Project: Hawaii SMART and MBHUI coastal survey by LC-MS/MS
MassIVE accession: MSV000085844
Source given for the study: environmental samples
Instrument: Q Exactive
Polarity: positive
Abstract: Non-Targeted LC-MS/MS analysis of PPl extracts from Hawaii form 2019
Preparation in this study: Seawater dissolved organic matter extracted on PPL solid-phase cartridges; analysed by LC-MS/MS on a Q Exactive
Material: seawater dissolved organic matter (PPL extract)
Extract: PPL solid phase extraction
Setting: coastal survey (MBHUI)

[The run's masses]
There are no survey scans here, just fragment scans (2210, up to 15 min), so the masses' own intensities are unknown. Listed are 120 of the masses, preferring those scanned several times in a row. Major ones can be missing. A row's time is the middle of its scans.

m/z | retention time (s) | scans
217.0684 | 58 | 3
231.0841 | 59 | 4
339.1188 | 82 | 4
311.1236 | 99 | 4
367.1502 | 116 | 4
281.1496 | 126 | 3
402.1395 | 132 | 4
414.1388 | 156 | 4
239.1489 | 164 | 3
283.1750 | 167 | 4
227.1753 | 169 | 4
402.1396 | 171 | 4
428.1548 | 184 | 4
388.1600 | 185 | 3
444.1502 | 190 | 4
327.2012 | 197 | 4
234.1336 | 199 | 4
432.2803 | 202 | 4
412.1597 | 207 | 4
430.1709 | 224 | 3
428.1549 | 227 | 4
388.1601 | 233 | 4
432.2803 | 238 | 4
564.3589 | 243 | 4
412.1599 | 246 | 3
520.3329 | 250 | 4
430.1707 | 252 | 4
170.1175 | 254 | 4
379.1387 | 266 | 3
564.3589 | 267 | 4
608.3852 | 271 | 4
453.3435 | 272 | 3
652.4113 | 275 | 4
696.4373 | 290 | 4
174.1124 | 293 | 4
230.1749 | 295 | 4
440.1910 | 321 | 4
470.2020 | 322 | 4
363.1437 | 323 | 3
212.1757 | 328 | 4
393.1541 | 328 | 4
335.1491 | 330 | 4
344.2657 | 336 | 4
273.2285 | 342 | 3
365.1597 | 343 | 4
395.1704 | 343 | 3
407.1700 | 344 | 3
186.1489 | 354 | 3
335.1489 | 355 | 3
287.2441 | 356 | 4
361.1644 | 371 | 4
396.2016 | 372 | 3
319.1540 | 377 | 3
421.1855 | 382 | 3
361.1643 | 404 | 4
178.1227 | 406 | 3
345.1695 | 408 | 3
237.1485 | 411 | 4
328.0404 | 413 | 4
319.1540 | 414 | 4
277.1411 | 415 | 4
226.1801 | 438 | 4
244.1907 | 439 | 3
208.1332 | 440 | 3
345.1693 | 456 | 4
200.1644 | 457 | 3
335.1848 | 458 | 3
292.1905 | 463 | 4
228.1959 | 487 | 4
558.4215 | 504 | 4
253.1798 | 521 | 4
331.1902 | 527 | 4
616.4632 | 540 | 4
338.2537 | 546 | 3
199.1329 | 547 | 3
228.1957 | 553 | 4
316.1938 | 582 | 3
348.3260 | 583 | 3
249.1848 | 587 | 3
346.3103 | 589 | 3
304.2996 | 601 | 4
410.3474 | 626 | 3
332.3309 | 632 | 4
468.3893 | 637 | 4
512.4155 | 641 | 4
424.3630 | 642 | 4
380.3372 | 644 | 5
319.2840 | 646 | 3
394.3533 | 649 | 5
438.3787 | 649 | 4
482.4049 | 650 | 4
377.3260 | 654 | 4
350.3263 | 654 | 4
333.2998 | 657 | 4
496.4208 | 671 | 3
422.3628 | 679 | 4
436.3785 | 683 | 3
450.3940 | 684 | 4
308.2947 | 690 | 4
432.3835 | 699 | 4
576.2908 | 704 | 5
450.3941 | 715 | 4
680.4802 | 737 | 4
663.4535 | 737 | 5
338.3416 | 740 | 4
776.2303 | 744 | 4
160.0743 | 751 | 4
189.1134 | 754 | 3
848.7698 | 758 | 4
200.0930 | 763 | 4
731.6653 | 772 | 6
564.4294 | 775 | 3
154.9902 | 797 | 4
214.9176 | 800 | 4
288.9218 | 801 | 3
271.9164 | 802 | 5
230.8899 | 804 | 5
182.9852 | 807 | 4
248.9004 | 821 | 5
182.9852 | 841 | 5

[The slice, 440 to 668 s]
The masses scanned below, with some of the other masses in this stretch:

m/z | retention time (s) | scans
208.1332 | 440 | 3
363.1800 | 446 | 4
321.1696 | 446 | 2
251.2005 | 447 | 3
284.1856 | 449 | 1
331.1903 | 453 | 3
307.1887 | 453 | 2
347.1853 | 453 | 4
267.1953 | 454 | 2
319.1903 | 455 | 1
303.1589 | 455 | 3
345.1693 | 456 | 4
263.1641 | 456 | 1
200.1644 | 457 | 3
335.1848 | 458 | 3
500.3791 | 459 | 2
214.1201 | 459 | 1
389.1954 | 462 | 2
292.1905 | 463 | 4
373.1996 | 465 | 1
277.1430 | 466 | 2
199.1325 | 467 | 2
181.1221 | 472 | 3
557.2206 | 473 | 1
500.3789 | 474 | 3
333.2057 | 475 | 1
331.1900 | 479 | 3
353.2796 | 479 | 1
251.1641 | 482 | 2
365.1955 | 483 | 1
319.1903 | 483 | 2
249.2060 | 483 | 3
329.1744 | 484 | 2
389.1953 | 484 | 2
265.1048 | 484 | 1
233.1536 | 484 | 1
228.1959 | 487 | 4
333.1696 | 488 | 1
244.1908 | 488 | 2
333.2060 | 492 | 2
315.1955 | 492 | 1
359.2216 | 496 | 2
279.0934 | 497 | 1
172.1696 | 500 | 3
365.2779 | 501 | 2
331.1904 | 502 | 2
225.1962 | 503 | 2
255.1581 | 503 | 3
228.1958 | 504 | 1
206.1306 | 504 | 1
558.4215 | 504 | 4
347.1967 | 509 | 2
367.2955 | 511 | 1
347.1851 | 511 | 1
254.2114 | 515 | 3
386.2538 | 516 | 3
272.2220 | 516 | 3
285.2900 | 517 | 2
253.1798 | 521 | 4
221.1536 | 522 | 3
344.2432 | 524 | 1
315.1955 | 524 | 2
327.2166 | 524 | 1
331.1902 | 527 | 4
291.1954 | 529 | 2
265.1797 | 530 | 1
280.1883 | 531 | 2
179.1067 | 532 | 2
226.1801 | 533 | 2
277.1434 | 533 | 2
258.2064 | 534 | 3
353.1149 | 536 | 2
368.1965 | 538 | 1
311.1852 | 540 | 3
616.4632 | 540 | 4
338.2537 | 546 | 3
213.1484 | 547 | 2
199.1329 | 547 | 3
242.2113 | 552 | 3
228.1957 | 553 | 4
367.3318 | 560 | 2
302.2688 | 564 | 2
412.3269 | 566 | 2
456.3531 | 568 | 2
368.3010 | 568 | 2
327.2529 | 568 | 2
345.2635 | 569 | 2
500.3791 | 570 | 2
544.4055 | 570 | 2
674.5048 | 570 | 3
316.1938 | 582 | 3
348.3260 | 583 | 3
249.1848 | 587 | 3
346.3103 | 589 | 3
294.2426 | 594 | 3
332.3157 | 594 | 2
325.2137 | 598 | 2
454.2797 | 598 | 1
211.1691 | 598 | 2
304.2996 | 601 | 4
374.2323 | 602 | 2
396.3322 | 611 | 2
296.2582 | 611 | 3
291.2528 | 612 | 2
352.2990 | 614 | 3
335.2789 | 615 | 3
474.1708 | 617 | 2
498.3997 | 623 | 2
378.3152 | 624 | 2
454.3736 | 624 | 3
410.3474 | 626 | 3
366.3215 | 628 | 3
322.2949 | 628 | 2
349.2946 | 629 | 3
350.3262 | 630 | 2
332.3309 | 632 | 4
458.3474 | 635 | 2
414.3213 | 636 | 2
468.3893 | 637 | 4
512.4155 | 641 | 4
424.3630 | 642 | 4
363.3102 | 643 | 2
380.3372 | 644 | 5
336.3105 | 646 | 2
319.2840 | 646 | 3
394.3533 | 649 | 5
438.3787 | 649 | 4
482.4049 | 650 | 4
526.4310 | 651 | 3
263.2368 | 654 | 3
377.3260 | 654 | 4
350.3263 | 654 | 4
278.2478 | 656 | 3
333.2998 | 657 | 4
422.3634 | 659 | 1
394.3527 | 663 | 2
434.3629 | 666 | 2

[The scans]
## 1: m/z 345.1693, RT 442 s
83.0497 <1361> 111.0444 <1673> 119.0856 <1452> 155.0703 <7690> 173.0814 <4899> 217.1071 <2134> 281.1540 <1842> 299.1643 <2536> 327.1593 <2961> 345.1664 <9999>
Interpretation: Precursor loses H2O to 327.1593, CH2O2 to 299.1643, CH2O2 + H2O to 281.1540. By mass alone: 173.0814 C8H13O4+, 119.0856 C9H11+, 111.0444 C6H7O2+, 83.0497 C5H7O+. No formula scored well. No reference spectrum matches.

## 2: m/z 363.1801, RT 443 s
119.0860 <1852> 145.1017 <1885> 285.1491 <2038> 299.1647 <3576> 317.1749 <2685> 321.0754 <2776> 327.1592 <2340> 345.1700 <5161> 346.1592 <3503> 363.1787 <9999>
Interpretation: Precursor loses H2O to 345.1700, 2 H2O to 327.1592, CH2O2 to 317.1749, CH2O2 + H2O to 299.1647. By mass alone: 145.1017 C11H13+, 119.0860 C9H11+. No formula scored well. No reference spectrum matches.

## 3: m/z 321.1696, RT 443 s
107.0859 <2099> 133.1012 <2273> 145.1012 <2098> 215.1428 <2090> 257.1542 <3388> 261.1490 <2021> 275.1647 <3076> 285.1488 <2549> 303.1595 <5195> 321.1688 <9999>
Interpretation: Precursor loses H2O to 303.1595, 2 H2O to 285.1488, CH2O2 to 275.1647, CH2O2 + H2O to 257.1542. Tentative formulas, best first: C18H25O5+, score 0.93. Top candidate: [M+H]+ of C18H24O5. Under C18H25O5+: fragment formulas: 303.1595 C18H23O4+, 285.1488 C18H21O3+, 275.1647 C17H23O3+, 261.1490 C16H21O3+, 257.1542 C17H21O2+, 145.1012 C11H13+, 133.1012 C10H13+, 107.0859 C8H11+. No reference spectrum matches.

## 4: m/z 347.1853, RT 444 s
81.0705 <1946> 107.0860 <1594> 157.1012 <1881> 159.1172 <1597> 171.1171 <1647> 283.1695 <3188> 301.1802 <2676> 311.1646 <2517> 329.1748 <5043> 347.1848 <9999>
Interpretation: The ion is C20H27O5+.
Fragment ions: 347.1848: C20H27O5+ (precursor); 311.1646: C20H23O3+ (loss of 2 H2O); 301.1802: C19H25O3+ (loss of CH2O2); 283.1695: C19H23O2+ (loss of CH2O2 + H2O); 171.1171: C13H15+; 159.1172: C12H15+; 157.1012: C12H13+; 107.0860: C8H11+; 81.0705: C6H9+

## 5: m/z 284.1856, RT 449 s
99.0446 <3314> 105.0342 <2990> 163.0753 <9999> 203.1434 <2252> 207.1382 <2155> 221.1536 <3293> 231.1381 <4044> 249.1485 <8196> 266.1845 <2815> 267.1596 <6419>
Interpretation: Ion C15H26NO4+, likely [M+NH4]+ of C15H22O4; structure open.
Fragment ions: 267.1596: C15H23O4+ (loss of NH3); 249.1485: C15H21O3+ (loss of H2O + NH3); 231.1381: C15H19O2+ (loss of 2 H2O + NH3); 221.1536: C14H21O2+ (loss of CH5NO2); 207.1382: C13H19O2+ (loss of C2H7NO2); 203.1434: C14H19O+; 105.0342: C7H5O+; 99.0446: C5H7O2+

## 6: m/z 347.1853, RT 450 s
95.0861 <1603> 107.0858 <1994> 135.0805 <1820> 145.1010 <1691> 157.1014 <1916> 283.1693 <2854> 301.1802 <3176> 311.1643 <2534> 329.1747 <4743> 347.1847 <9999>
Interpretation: The ion is C20H27O5+.
Fragment ions: 347.1847: C20H27O5+ (precursor); 311.1643: C20H23O3+ (loss of 2 H2O); 301.1802: C19H25O3+ (loss of CH2O2); 283.1693: C19H23O2+ (loss of CH2O2 + H2O); 157.1014: C12H13+; 145.1010: C11H13+; 135.0805: C9H11O+; 107.0858: C8H11+; 95.0861: C7H11+

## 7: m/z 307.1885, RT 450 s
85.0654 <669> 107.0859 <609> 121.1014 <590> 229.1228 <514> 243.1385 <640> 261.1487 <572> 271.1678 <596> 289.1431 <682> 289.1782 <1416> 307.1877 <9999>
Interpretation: Ion formula probably C16H28NaO4+. Another ion of the same compound would help confirm this.
Fragment ions: 307.1877: C16H28NaO4+ (precursor); 289.1782: C16H26NaO3+ (loss of H2O); 121.1014: C9H13+; 107.0859: C8H11+; 85.0654: C5H9O+

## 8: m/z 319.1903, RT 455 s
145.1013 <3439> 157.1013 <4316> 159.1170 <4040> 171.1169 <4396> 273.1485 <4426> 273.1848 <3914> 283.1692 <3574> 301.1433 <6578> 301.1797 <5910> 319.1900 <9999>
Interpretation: The ion is C19H27O4+.
Fragment ions: 319.1900: C19H27O4+ (precursor); 273.1485: C17H21O3+ (loss of C2H6O); 171.1169: C13H15+; 159.1170: C12H15+; 157.1013: C12H13+; 145.1013: C11H13+

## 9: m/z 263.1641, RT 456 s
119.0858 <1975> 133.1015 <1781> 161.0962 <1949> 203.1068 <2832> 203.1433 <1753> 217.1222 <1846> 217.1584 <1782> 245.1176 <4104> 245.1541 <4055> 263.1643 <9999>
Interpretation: The ion is C16H23O3+.
Fragment ions: 263.1643: C16H23O3+ (precursor); 245.1541: C16H21O2+ (loss of H2O); 217.1222: C14H17O2+ (loss of C2H6O); 203.1433: C14H19O+ (loss of C2H4O2); 203.1068: C13H15O2+ (loss of C3H8O); 161.0962: C11H13O+; 133.1015: C10H13+; 119.0858: C9H11+

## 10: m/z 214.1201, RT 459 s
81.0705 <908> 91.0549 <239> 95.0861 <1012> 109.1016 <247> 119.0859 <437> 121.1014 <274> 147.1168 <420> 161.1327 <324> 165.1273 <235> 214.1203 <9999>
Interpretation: Ion formula probably C12H17NNaO+.
Fragment ions: 214.1203: C12H17NNaO+ (precursor); 165.1273: C11H17O+ (loss of CNNa); 161.1327: C12H17+ (loss of NNaO); 147.1168: C11H15+ (loss of CH2NNaO); 121.1014: C9H13+ (loss of C3H4NNaO); 119.0859: C9H11+ (loss of C3H6NNaO); 109.1016: C8H13+; 95.0861: C7H11+; 91.0549: C7H7+; 81.0705: C6H9+

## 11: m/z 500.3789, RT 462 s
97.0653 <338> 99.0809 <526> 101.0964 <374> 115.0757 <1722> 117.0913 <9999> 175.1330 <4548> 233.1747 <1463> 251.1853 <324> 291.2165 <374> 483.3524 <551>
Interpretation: Likely PPG (8), CC(O)COC(C)COC(C)COC(C)COC(C)COC(C)COC(C)COC(C)CO (C24H50O9, [M+NH4]+). Class: Organooxygen compounds.
Ranked candidates for C24H50O9 [M+NH4]+: 77% PPG (8), CC(O)COC(C)COC(C)COC(C)COC(C)COC(C)COC(C)COC(C)CO; 5% OCCCOCCCOCCCOCCCOCCCOCCCOCCCOCCCO; 4% CC(O)COC(C)COC(C)COC(C)COCC(C)OCC(C)OCC(C)OCC(C)O; 14% none of these
Fragment ions: 233.1747: C12H25O4+; 175.1330: C9H19O3+; 117.0913: C6H13O2+; 115.0757: C6H11O2+; 99.0809: C6H11O+

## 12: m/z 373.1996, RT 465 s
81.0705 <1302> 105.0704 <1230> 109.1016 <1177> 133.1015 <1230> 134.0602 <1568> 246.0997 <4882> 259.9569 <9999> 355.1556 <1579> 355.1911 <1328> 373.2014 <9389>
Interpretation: Ion formula probably C20H30NaO5+. A better scan would help confirm this.

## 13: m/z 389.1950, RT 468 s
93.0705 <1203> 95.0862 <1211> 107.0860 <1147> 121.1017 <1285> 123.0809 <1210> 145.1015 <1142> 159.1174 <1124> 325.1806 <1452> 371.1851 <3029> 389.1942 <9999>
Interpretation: Precursor loses H2O to 371.1851, CH2O2 + H2O to 325.1806. By mass alone: 159.1174 C12H15+, 145.1015 C11H13+, 123.0809 C8H11O+, 121.1017 C9H13+, 107.0860 C8H11+, 95.0862 C7H11+, 93.0705 C7H9+. No formula scored well. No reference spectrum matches.

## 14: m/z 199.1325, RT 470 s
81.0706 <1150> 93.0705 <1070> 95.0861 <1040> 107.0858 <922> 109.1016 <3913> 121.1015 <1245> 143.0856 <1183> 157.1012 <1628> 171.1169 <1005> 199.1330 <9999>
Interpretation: Ion C11H19O3+, likely [M+H]+ of C11H18O3; structure open.
Fragment ions: 199.1330: C11H19O3+ (precursor); 121.1015: C9H13+ (loss of C2H6O3); 109.1016: C8H13+ (loss of C3H6O3); 107.0858: C8H11+ (loss of C3H8O3); 95.0861: C7H11+; 93.0705: C7H9+; 81.0706: C6H9+

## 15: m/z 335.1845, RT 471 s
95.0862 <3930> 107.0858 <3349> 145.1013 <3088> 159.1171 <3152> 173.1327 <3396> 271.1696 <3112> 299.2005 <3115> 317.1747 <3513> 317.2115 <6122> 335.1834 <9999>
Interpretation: Precursor loses H2O to 317.1747, CH2O2 + H2O to 271.1696, C6H10O5 to 173.1327. By mass alone: 173.1327 C13H17+, 159.1171 C12H15+, 145.1013 C11H13+, 107.0858 C8H11+, 95.0862 C7H11+. No formula scored well. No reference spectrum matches.

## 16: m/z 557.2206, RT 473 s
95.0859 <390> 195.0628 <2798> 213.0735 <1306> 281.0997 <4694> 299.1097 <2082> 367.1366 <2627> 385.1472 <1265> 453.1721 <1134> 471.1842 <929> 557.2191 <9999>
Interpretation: By mass alone: 95.0859 C7H11+. No formula scored well. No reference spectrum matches.

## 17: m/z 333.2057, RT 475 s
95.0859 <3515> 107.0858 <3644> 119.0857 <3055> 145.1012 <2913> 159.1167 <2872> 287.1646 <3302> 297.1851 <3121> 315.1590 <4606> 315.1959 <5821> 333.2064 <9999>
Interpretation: Ion C20H29O4+, likely [M+H]+ of C20H28O4; structure open.
Fragment ions: 333.2064: C20H29O4+ (precursor); 315.1959: C20H27O3+ (loss of H2O); 297.1851: C20H25O2+ (loss of 2 H2O); 287.1646: C18H23O3+ (loss of C2H6O); 159.1167: C12H15+; 145.1012: C11H13+; 119.0857: C9H11+; 107.0858: C8H11+; 95.0859: C7H11+

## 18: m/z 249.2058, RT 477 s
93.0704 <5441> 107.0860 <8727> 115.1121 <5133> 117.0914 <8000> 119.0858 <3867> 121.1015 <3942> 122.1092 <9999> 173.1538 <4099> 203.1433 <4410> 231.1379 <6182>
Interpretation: Ion C13H29O4+, likely [M+H]+ of C13H28O4; structure open.
Fragment ions: 173.1538: C10H21O2+ (loss of C3H8O2); 121.1015: C9H13+; 119.0858: C9H11+; 117.0914: C6H13O2+; 115.1121: C7H15O+; 107.0860: C8H11+; 93.0704: C7H9+

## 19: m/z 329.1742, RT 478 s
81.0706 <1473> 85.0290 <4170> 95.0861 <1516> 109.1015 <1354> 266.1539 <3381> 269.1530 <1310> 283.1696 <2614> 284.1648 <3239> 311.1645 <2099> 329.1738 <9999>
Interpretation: Precursor loses H2O to 311.1645, CH2O2 to 283.1696, C2H4O2 to 269.1530. By mass alone: 109.1015 C8H13+, 95.0861 C7H11+, 85.0290 C4H5O2+, 81.0706 C6H9+. No formula scored well. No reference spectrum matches.

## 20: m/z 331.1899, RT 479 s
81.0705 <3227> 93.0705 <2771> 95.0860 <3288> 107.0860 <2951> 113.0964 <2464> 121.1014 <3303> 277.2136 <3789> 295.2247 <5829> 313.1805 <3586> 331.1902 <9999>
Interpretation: The ion is C20H27O4+.
Fragment ions: 331.1902: C20H27O4+ (precursor); 313.1805: C20H25O3+ (loss of H2O); 121.1014: C9H13+; 113.0964: C7H13O+; 107.0860: C8H11+; 95.0860: C7H11+; 93.0705: C7H9+; 81.0705: C6H9+

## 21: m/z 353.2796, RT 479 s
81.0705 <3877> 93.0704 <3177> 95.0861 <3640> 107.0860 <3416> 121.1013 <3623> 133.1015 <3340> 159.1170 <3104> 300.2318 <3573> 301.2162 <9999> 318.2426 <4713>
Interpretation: Precursor loses H2O + NH3 to 318.2426. By mass alone: 133.1015 C10H13+, 121.1013 C9H13+, 107.0860 C8H11+, 95.0861 C7H11+, 93.0704 C7H9+, 81.0705 C6H9+. No formula scored well. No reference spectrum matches.

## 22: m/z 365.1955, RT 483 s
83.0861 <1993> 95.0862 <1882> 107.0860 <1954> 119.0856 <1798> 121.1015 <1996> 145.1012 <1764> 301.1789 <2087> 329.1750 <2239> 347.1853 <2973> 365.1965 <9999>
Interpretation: The ion is C20H29O6+.
Fragment ions: 365.1965: C20H29O6+ (precursor); 329.1750: C20H25O4+ (loss of 2 H2O); 145.1012: C11H13+; 121.1015: C9H13+; 119.0856: C9H11+; 107.0860: C8H11+; 95.0862: C7H11+; 83.0861: C6H11+

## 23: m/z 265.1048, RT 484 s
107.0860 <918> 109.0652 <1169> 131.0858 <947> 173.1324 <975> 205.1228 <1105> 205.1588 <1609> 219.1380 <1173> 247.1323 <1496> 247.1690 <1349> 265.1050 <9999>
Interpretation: Ion formula probably C12H18NaO5+.
Fragment ions: 265.1050: C12H18NaO5+ (precursor); 131.0858: C10H11+; 109.0652: C7H9O+; 107.0860: C8H11+

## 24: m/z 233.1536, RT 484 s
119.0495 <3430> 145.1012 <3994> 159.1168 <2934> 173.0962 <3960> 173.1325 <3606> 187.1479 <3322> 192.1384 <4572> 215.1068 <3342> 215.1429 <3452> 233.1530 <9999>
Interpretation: The ion is C15H21O2+.
Fragment ions: 233.1530: C15H21O2+ (precursor); 215.1429: C15H19O+ (loss of H2O); 187.1479: C14H19+ (loss of CH2O2); 173.1325: C13H17+ (loss of C2H4O2); 173.0962: C12H13O+ (loss of C3H8O); 159.1168: C12H15+ (loss of C3H6O2); 145.1012: C11H13+ (loss of C4H8O2); 119.0495: C8H7O+

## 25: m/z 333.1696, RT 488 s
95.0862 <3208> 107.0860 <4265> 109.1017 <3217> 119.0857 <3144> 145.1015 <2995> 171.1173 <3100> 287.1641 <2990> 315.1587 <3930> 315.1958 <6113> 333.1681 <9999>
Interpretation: Precursor loses CH2O2 to 287.1641, C6H10O5 to 171.1173. By mass alone: 171.1173 C13H15+, 145.1015 C11H13+, 119.0857 C9H11+, 109.1017 C8H13+, 107.0860 C8H11+, 95.0862 C7H11+. No formula scored well. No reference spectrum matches.

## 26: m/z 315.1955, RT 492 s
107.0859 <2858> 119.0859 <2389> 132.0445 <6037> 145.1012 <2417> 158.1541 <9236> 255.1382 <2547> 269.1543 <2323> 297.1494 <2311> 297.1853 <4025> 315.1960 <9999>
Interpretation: The ion is C20H27O3+.
Fragment ions: 315.1960: C20H27O3+ (precursor); 297.1853: C20H25O2+ (loss of H2O); 269.1543: C18H21O2+ (loss of C2H6O); 255.1382: C17H19O2+ (loss of C3H8O); 145.1012: C11H13+; 119.0859: C9H11+; 107.0859: C8H11+

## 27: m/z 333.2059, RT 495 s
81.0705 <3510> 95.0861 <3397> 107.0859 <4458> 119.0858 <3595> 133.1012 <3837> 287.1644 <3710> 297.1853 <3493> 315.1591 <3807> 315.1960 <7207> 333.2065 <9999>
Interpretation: Ion C20H29O4+, likely [M+H]+ of C20H28O4; structure open.
Fragment ions: 333.2065: C20H29O4+ (precursor); 315.1960: C20H27O3+ (loss of H2O); 297.1853: C20H25O2+ (loss of 2 H2O); 287.1644: C18H23O3+ (loss of C2H6O); 133.1012: C10H13+; 119.0858: C9H11+; 107.0859: C8H11+; 95.0861: C7H11+; 81.0705: C6H9+

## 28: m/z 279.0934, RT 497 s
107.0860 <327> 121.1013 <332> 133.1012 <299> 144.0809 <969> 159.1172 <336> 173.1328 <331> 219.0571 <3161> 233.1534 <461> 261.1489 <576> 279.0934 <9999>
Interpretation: Ion formula probably C18H16OP+.

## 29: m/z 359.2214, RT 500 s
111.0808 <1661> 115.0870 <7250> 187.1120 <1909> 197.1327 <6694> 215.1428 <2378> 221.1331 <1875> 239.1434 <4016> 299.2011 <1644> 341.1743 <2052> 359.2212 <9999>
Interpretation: The ion is C22H31O4+.
Fragment ions: 359.2212: C22H31O4+ (precursor); 299.2011: C20H27O2+ (loss of C2H4O2); 239.1434: C17H19O+; 215.1428: C15H19O+; 197.1327: C15H17+; 187.1120: C13H15O+; 111.0808: C7H11O+

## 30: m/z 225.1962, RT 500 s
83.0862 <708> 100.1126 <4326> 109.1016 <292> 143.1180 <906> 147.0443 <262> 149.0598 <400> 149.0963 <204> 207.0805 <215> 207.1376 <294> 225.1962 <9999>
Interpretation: Likely Dicyclohexylurea, O=C(NC1CCCCC1)NC1CCCCC1 (C13H24N2O, [M+H]+). Class: Organic carbonic acids and derivatives.
Ranked candidates for C13H24N2O [M+H]+: 89% Dicyclohexylurea, O=C(NC1CCCCC1)NC1CCCCC1; 11% none of these
Fragment ions: 225.1962: C13H25N2O+ (precursor); 143.1180: C7H15N2O+ (loss of C6H10); 109.1016: C8H13+; 100.1126: C6H14N+; 83.0862: C6H11+

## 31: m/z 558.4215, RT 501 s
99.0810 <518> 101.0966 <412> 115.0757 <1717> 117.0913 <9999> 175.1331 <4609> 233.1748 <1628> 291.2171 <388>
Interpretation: [M+NH4]+ of C27H56O10; best candidate, uncertain: PPG (9), CC(O)COC(C)COC(C)COC(C)COC(C)COC(C)COC(C)COC(C)COC(C)CO. Class: Organooxygen compounds.
Ranked candidates for C27H56O10 [M+NH4]+: 67% PPG (9), CC(O)COC(C)COC(C)COC(C)COC(C)COC(C)COC(C)COC(C)COC(C)CO; 33% none of these
Fragment ions: 233.1748: C12H25O4+; 175.1331: C9H19O3+; 117.0913: C6H13O2+; 115.0757: C6H11O2+; 101.0966: C6H13O+; 99.0810: C6H11O+

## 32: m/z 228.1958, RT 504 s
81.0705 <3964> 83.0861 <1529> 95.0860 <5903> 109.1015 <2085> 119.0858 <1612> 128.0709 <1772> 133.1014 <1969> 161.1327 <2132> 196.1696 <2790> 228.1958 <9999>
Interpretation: Ion C13H26NO2+, likely [M+H]+ of C13H25NO2; structure open.
Fragment ions: 228.1958: C13H26NO2+ (precursor); 196.1696: C12H22NO+ (loss of CH4O); 161.1327: C12H17+; 133.1014: C10H13+; 128.0709: C6H10NO2+; 119.0858: C9H11+; 109.1015: C8H13+; 95.0860: C7H11+; 83.0861: C6H11+; 81.0705: C6H9+

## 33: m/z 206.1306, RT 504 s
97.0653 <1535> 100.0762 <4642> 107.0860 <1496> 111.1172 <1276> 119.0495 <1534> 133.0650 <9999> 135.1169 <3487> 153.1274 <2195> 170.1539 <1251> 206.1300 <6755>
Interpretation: [M+H]+ of C10H20ClNO; a weak lead is 10-chlorodecanamide, NC(=O)CCCCCCCCCCl or something close to it.
Ranked candidates for C10H20ClNO [M+H]+: 33% 10-chlorodecanamide, NC(=O)CCCCCCCCCCl; 67% none of these
Fragment ions: 206.1300: C10H21ClNO+ (precursor); 170.1539: C10H20NO+ (loss of HCl); 111.1172: C8H15+ (loss of C2H6ClNO); 107.0860: C8H11+; 100.0762: C5H10NO+; 97.0653: C6H9O+

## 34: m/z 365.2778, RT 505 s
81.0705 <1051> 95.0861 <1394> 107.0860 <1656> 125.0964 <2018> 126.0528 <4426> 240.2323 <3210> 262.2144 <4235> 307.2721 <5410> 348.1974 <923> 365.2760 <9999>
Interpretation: By mass alone: 125.0964 C8H13O+, 107.0860 C8H11+, 95.0861 C7H11+, 81.0705 C6H9+. No formula scored well. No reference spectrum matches.

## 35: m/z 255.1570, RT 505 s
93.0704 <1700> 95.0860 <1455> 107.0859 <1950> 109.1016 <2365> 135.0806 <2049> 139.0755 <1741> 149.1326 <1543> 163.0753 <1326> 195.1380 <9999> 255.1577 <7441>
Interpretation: Ion C12H24NaO4+, likely [M+Na]+ of C12H24O4; structure open.
Fragment ions: 255.1577: C12H24NaO4+ (precursor); 195.1380: C12H19O2+; 149.1326: C11H17+; 139.0755: C8H11O2+; 135.0806: C9H11O+; 109.1016: C8H13+; 107.0859: C8H11+; 95.0860: C7H11+; 93.0704: C7H9+

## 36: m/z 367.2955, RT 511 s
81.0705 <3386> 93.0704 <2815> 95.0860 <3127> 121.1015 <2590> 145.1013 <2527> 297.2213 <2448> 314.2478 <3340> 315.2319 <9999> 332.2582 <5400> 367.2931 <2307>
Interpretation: By mass alone: 145.1013 C11H13+, 121.1015 C9H13+, 95.0860 C7H11+, 93.0704 C7H9+, 81.0705 C6H9+. No formula scored well. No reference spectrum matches.

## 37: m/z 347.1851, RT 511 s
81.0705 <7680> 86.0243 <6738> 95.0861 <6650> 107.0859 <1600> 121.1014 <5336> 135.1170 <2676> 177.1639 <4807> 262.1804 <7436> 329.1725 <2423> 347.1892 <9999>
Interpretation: By mass alone: 135.1170 C10H15+, 121.1014 C9H13+, 107.0859 C8H11+, 95.0861 C7H11+, 86.0243 C3H4NO2+, 81.0705 C6H9+. No formula scored well. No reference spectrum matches.

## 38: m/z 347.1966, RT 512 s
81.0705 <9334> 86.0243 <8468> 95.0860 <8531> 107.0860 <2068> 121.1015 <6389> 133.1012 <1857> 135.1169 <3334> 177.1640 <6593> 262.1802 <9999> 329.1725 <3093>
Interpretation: By mass alone: 135.1169 C10H15+, 133.1012 C10H13+, 121.1015 C9H13+, 107.0860 C8H11+, 95.0860 C7H11+, 86.0243 C3H4NO2+, 81.0705 C6H9+. No formula scored well. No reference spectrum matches.

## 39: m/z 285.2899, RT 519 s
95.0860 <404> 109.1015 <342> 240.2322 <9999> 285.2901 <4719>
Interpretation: [M+H]+ of C17H36N2O; probably N-[3-(Dimethylamino)propyl]dodecanamide, CCCCCCCCCCCC(=O)NCCCN(C)C or a near isomer.
Fragment ions: 285.2901: C17H37N2O+ (precursor); 240.2322: C15H30NO+ (loss of C2H7N); 95.0860: C7H11+

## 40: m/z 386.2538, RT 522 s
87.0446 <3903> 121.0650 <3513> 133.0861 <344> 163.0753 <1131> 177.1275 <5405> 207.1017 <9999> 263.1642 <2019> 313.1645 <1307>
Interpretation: Likely Cc1cc(CCC(=O)OCCOCCOCCO)cc(C(C)(C)C)c1O (C20H32O6, [M+NH4]+). Class: Benzene and substituted derivatives.
Ranked candidates for C20H32O6 [M+NH4]+: 80% Cc1cc(CCC(=O)OCCOCCOCCO)cc(C(C)(C)C)c1O; 20% none of these
Fragment ions: 207.1017: C12H15O3+; 177.1275: C12H17O+; 163.0753: C10H11O2+; 121.0650: C8H9O+; 87.0446: C4H7O2+

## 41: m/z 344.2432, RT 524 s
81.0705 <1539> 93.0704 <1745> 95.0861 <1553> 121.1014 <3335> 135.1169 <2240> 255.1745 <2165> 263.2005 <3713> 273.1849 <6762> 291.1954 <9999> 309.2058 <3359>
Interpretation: Ion C18H34NO5+, likely [M+NH4]+ of C18H30O5; structure open.
Fragment ions: 273.1849: C18H25O2+; 263.2005: C17H27O2+; 255.1745: C18H23O+; 135.1169: C10H15+; 121.1014: C9H13+; 95.0861: C7H11+; 93.0704: C7H9+; 81.0705: C6H9+

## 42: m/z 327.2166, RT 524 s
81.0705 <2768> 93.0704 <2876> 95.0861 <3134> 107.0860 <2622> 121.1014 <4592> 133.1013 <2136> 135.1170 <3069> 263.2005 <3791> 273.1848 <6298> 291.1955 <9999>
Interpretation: Comes out with scan 41, and together they fit one molecule, C18H30O5, as [M+NH4]+ there and [M+H]+ here. The ion is then C18H31O5+.
Fragment ions: 263.2005: C17H27O2+ (loss of CH2O2 + H2O); 135.1170: C10H15+; 133.1013: C10H13+; 121.1014: C9H13+; 107.0860: C8H11+; 95.0861: C7H11+; 93.0704: C7H9+; 81.0705: C6H9+

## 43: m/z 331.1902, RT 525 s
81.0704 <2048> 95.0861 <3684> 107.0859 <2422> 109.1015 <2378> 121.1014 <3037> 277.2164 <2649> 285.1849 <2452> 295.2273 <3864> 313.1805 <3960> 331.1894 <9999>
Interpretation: Precursor loses H2O to 313.1805, CH2O2 to 285.1849. By mass alone: 121.1014 C9H13+, 109.1015 C8H13+, 107.0859 C8H11+, 95.0861 C7H11+, 81.0704 C6H9+. No formula scored well. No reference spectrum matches.

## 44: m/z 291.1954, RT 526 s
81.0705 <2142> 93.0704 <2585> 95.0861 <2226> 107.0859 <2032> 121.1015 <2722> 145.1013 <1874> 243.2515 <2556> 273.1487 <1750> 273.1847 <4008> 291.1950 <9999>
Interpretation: The ion is C18H27O3+.
Fragment ions: 291.1950: C18H27O3+ (precursor); 145.1013: C11H13+; 121.1015: C9H13+; 107.0859: C8H11+; 95.0861: C7H11+; 93.0704: C7H9+; 81.0705: C6H9+

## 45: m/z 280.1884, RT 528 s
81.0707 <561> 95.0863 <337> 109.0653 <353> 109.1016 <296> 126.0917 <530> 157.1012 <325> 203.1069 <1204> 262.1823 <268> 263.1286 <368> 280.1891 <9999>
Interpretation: Ion C14H27NNaO3+, likely [M+Na]+ of C14H27NO3; structure open. Class: Fatty Acyls. Another ion of the same compound would help confirm this.
Fragment ions: 280.1891: C14H27NNaO3+ (precursor); 157.1012: C12H13+; 126.0917: C7H12NO+; 109.1016: C8H13+; 109.0653: C7H9O+; 95.0863: C7H11+; 81.0707: C6H9+

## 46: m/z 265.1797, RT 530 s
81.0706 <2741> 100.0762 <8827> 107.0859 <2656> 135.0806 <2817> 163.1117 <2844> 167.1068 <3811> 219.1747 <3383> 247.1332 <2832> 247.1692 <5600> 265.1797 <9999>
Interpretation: The ion is C16H25O3+.
Fragment ions: 265.1797: C16H25O3+ (precursor); 247.1692: C16H23O2+ (loss of H2O); 219.1747: C15H23O+ (loss of CH2O2); 167.1068: C10H15O2+ (loss of C6H10O); 163.1117: C11H15O+; 135.0806: C9H11O+; 107.0859: C8H11+; 81.0706: C6H9+

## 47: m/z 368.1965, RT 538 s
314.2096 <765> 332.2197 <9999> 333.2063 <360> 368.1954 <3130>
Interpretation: Ion formula probably C18H32ClNNaO3+.

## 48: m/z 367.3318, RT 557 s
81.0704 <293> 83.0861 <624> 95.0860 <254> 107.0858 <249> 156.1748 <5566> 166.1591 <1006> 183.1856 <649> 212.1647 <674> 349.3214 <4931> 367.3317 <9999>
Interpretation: Ion C22H43N2O2+, likely [M+H]+ of C22H42N2O2; structure open.
Ranked candidates: 9% O=C1CCCCCCCCCCC(=O)NCCCCCCCCCCN1 as [M+H]+ (in silico); 9% 1,13-diazacyclotetracosane-2,14-dione, O=C1CCCCCCCCCCNC(=O)CCCCCCCCCCN1 as [M+H]+; 3% 12-(10-aminodecylamino)-12-oxododecanoic acid, NCCCCCCCCCCNC(=O)CCCCCCCCCCC(=O)O as [M+H-H2O]+; 79% none of these
Fragment ions: 367.3317: C22H43N2O2+ (precursor); 212.1647: C12H22NO2+; 183.1856: C11H23N2+; 166.1591: C11H20N+; 156.1748: C10H22N+; 107.0858: C8H11+; 95.0860: C7H11+; 83.0861: C6H11+; 81.0704: C6H9+

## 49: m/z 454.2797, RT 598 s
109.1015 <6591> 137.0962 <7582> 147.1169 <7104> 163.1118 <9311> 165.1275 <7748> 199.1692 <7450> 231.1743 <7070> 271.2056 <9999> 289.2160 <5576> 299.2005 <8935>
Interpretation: The ion is C24H40NO7+.
Fragment ions: 231.1743: C16H23O+; 199.1692: C12H23O2+; 165.1275: C11H17O+; 163.1118: C11H15O+; 147.1169: C11H15+; 137.0962: C9H13O+; 109.1015: C8H13+

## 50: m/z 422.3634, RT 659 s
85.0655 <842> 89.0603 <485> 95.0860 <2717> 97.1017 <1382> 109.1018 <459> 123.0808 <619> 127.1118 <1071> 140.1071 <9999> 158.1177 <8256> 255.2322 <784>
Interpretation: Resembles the [M+H]+ spectrum of FA 18:1 amide of gamma-aminobutyric acid (m/z 368.3159); the precursor differs by +C4H6. That gives C26H47NO3 ([M+H]+). The link is tentative.
Fragment ions: 158.1177: C8H16NO2+; 140.1071: C8H14NO+; 109.1018: C8H13+; 97.1017: C7H13+; 95.0860: C7H11+

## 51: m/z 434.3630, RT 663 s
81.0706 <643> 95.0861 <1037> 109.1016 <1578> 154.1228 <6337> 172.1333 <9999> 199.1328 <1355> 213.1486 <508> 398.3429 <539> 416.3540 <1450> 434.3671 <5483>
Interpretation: Precursor loses H2O to 416.3540. By mass alone: 154.1228 C9H16NO+, 109.1016 C8H13+, 95.0861 C7H11+, 81.0706 C6H9+. No formula scored well. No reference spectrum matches.

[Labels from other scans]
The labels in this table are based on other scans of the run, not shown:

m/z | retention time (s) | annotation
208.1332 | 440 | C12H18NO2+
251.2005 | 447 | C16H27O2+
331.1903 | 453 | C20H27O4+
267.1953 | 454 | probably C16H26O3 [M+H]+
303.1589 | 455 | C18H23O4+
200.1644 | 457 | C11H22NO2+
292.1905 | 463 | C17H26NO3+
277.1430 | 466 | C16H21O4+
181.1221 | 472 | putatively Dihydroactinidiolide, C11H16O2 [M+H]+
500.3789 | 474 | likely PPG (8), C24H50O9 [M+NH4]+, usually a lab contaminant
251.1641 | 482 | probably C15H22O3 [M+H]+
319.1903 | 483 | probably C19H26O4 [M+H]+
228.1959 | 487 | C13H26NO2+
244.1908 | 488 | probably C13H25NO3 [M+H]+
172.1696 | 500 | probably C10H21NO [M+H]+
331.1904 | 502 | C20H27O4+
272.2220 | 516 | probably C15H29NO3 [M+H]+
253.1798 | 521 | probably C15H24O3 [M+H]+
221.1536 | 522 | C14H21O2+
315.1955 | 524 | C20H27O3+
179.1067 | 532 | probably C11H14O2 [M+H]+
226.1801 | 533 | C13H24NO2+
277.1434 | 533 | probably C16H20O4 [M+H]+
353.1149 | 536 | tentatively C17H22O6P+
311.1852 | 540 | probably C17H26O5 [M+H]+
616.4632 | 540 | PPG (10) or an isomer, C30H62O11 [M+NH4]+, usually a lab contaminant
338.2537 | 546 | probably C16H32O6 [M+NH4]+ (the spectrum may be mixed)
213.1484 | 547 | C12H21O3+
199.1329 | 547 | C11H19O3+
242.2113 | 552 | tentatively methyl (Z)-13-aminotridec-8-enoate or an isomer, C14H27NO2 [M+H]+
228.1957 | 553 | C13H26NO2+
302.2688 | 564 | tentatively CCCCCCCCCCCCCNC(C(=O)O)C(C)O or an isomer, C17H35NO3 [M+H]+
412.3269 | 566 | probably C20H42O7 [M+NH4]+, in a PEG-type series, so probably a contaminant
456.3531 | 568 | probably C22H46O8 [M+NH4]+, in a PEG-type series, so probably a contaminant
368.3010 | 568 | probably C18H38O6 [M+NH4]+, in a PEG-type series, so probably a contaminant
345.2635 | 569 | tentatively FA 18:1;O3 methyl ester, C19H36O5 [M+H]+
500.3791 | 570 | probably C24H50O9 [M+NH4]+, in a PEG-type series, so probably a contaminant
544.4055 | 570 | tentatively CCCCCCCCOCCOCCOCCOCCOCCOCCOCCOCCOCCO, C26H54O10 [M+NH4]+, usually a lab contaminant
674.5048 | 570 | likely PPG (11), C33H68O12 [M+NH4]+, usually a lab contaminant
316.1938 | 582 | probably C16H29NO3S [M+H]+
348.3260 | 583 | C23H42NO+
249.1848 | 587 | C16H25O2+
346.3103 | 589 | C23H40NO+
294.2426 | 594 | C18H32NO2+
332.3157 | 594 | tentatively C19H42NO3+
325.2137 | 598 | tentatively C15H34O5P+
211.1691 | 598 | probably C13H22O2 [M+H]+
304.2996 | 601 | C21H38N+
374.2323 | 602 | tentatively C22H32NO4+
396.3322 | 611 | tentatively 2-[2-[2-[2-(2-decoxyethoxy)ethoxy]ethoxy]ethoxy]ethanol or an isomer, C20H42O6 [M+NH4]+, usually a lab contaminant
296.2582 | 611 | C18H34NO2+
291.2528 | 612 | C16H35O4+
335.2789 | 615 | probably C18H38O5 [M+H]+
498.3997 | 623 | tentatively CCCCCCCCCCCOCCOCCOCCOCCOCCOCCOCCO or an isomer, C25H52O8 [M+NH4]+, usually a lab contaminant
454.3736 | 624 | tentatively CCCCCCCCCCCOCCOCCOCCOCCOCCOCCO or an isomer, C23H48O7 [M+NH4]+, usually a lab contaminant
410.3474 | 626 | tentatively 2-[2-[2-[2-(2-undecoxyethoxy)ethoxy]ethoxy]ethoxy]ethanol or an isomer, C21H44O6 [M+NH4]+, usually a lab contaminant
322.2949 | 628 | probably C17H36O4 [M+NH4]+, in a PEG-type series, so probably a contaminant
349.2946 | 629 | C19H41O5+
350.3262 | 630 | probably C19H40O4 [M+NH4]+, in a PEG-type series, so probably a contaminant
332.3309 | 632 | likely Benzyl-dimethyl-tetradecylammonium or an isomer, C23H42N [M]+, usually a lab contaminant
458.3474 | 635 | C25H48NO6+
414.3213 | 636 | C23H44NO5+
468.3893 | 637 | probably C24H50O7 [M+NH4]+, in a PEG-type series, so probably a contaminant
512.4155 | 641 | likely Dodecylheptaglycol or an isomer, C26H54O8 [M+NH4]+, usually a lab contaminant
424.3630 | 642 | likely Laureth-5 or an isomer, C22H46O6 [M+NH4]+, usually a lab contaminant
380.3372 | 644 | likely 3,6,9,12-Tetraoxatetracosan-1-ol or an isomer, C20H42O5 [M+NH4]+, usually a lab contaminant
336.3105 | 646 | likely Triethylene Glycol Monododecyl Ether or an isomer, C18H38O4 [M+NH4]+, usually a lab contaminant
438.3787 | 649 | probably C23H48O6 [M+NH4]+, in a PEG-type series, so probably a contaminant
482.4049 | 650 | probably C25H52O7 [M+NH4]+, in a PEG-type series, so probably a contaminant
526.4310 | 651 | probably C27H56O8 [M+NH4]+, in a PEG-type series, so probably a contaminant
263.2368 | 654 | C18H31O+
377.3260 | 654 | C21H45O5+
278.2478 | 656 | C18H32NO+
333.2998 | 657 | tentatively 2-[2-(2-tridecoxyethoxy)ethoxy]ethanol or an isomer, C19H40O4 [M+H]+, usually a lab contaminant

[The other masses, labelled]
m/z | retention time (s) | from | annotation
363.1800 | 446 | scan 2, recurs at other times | unknown (perhaps background, or a peak's tail)
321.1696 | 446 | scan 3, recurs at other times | unknown (perhaps background, or a peak's tail)
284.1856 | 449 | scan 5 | probably C15H22O4 [M+NH4]+
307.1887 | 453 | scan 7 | tentatively C16H28NaO4+
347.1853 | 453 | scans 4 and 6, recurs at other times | C20H27O5+ (perhaps background, or a peak's tail)
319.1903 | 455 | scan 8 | C19H27O4+
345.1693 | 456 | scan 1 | unknown
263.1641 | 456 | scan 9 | C16H23O3+
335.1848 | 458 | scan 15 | unknown
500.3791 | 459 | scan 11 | likely PPG (8), C24H50O9 [M+NH4]+, usually a lab contaminant
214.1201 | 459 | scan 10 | tentatively C12H17NNaO+
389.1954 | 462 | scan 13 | unknown
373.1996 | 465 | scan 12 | tentatively C20H30NaO5+
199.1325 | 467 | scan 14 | probably C11H18O3 [M+H]+
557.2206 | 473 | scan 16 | unknown
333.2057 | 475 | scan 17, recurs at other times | probably C20H28O4 [M+H]+ (perhaps background, or a peak's tail)
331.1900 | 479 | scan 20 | C20H27O4+
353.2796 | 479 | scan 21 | unknown
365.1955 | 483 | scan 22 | C20H29O6+
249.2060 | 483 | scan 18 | probably C13H28O4 [M+H]+
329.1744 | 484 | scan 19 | unknown
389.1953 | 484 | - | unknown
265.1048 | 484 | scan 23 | tentatively C12H18NaO5+
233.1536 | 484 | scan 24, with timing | probably [M+H-H2O]+ of the molecule that gives 251.1641 (C15H22O3)
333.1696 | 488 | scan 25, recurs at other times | unknown (perhaps background, or a peak's tail)
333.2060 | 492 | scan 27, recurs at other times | probably C20H28O4 [M+H]+ (perhaps background, or a peak's tail)
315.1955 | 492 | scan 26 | C20H27O3+
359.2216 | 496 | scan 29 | C22H31O4+
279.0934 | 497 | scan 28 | tentatively C18H16OP+
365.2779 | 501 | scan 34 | unknown
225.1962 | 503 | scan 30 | likely Dicyclohexylurea, C13H24N2O [M+H]+, usually a lab contaminant
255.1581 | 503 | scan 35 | probably C12H24O4 [M+Na]+
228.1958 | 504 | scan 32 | probably C13H25NO2 [M+H]+
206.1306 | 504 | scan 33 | tentatively 10-chlorodecanamide or an isomer, C10H20ClNO [M+H]+
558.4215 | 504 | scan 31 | tentatively PPG (9), C27H56O10 [M+NH4]+, usually a lab contaminant
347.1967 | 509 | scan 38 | unknown
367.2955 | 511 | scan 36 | unknown
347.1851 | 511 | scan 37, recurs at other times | unknown (perhaps background, or a peak's tail)
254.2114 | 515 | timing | probably [M+H-H2O]+ of the molecule that gives 272.2220 (C15H29NO3)
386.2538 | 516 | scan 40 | likely Cc1cc(CCC(=O)OCCOCCOCCO)cc(C(C)(C)C)c1O, C20H32O6 [M+NH4]+, usually a lab contaminant
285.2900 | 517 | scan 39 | likely N-[3-(Dimethylamino)propyl]dodecanamide or an isomer, C17H36N2O [M+H]+, usually a lab contaminant
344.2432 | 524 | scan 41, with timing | probably [M+NH4]+ of the molecule that gives 327.2166 (C18H30O5)
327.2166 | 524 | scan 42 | probably C18H30O5 [M+H]+
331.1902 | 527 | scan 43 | unknown
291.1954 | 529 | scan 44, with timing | probably [M+H-2H2O]+ of the molecule that gives 327.2166 (C18H30O5)
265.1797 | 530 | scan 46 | C16H25O3+
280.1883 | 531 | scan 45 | probably C14H27NO3 [M+Na]+
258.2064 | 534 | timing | probably [M+H]+ of the molecule that gives 280.1883 (C14H27NO3)
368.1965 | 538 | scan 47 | tentatively C18H32ClNNaO3+
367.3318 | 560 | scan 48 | probably C22H42N2O2 [M+H]+
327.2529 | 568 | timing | probably [M+H-H2O]+ of the molecule that gives 345.2635 (tentatively FA 18:1;O3 methyl ester)
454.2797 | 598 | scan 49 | C24H40NO7+
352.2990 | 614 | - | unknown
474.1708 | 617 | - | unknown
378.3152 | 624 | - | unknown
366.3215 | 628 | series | likely a PEG-type polymer or detergent, one of a series with steps of C2H4O
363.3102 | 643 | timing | probably [M+H]+ of the molecule that gives 380.3372 (likely 3,6,9,12-Tetraoxatetracosan-1-ol or an isomer), usually a lab contaminant
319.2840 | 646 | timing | probably [M+H]+ of the molecule that gives 336.3105 (likely Triethylene Glycol Monododecyl Ether or an isomer), usually a lab contaminant
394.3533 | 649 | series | likely a PEG-type polymer or detergent, one of a series with steps of C2H4O
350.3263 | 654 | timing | probably [M+NH4]+ of the molecule that gives 333.2998 (tentatively 2-[2-(2-tridecoxyethoxy)ethoxy]ethanol or an isomer), usually a lab contaminant
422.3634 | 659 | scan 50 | probably C26H47NO3 [M+H]+
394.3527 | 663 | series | likely a PEG-type polymer or detergent, one of a series with steps of C2H4O
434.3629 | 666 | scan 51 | unknown

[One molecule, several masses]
- At 482 s, 2 masses probably come from one molecule, C15H22O3: 251.1641 [M+H]+ and 233.1536 [M+H-H2O]+.
- At 516 s, 2 masses probably come from one molecule, C15H29NO3: 272.2220 [M+H]+ and 254.2114 [M+H-H2O]+.
- At 524 s, 3 masses probably come from one molecule, C18H30O5: 327.2166 [M+H]+, 344.2432 [M+NH4]+ and 291.1954 [M+H-2H2O]+.
- At 531 s, 2 masses probably come from one molecule, C14H27NO3: 280.1883 [M+Na]+ and 258.2064 [M+H]+.
- At 569 s, 2 masses probably come from one molecule, tentatively FA 18:1;O3 methyl ester (C19H36O5): 345.2635 [M+H]+ and 327.2529 [M+H-H2O]+.
- At 644 s, 2 masses probably come from one molecule, likely 3,6,9,12-Tetraoxatetracosan-1-ol or an isomer (C20H42O5), usually a lab contaminant: 380.3372 [M+NH4]+ and 363.3102 [M+H]+.
- At 646 s, 2 masses probably come from one molecule, likely Triethylene Glycol Monododecyl Ether or an isomer (C18H38O4), usually a lab contaminant: 336.3105 [M+NH4]+ and 319.2840 [M+H]+.
- At 657 s, 2 masses probably come from one molecule, tentatively 2-[2-(2-tridecoxyethoxy)ethoxy]ethanol or an isomer (C19H40O4), usually a lab contaminant: 333.2998 [M+H]+ and 350.3263 [M+NH4]+.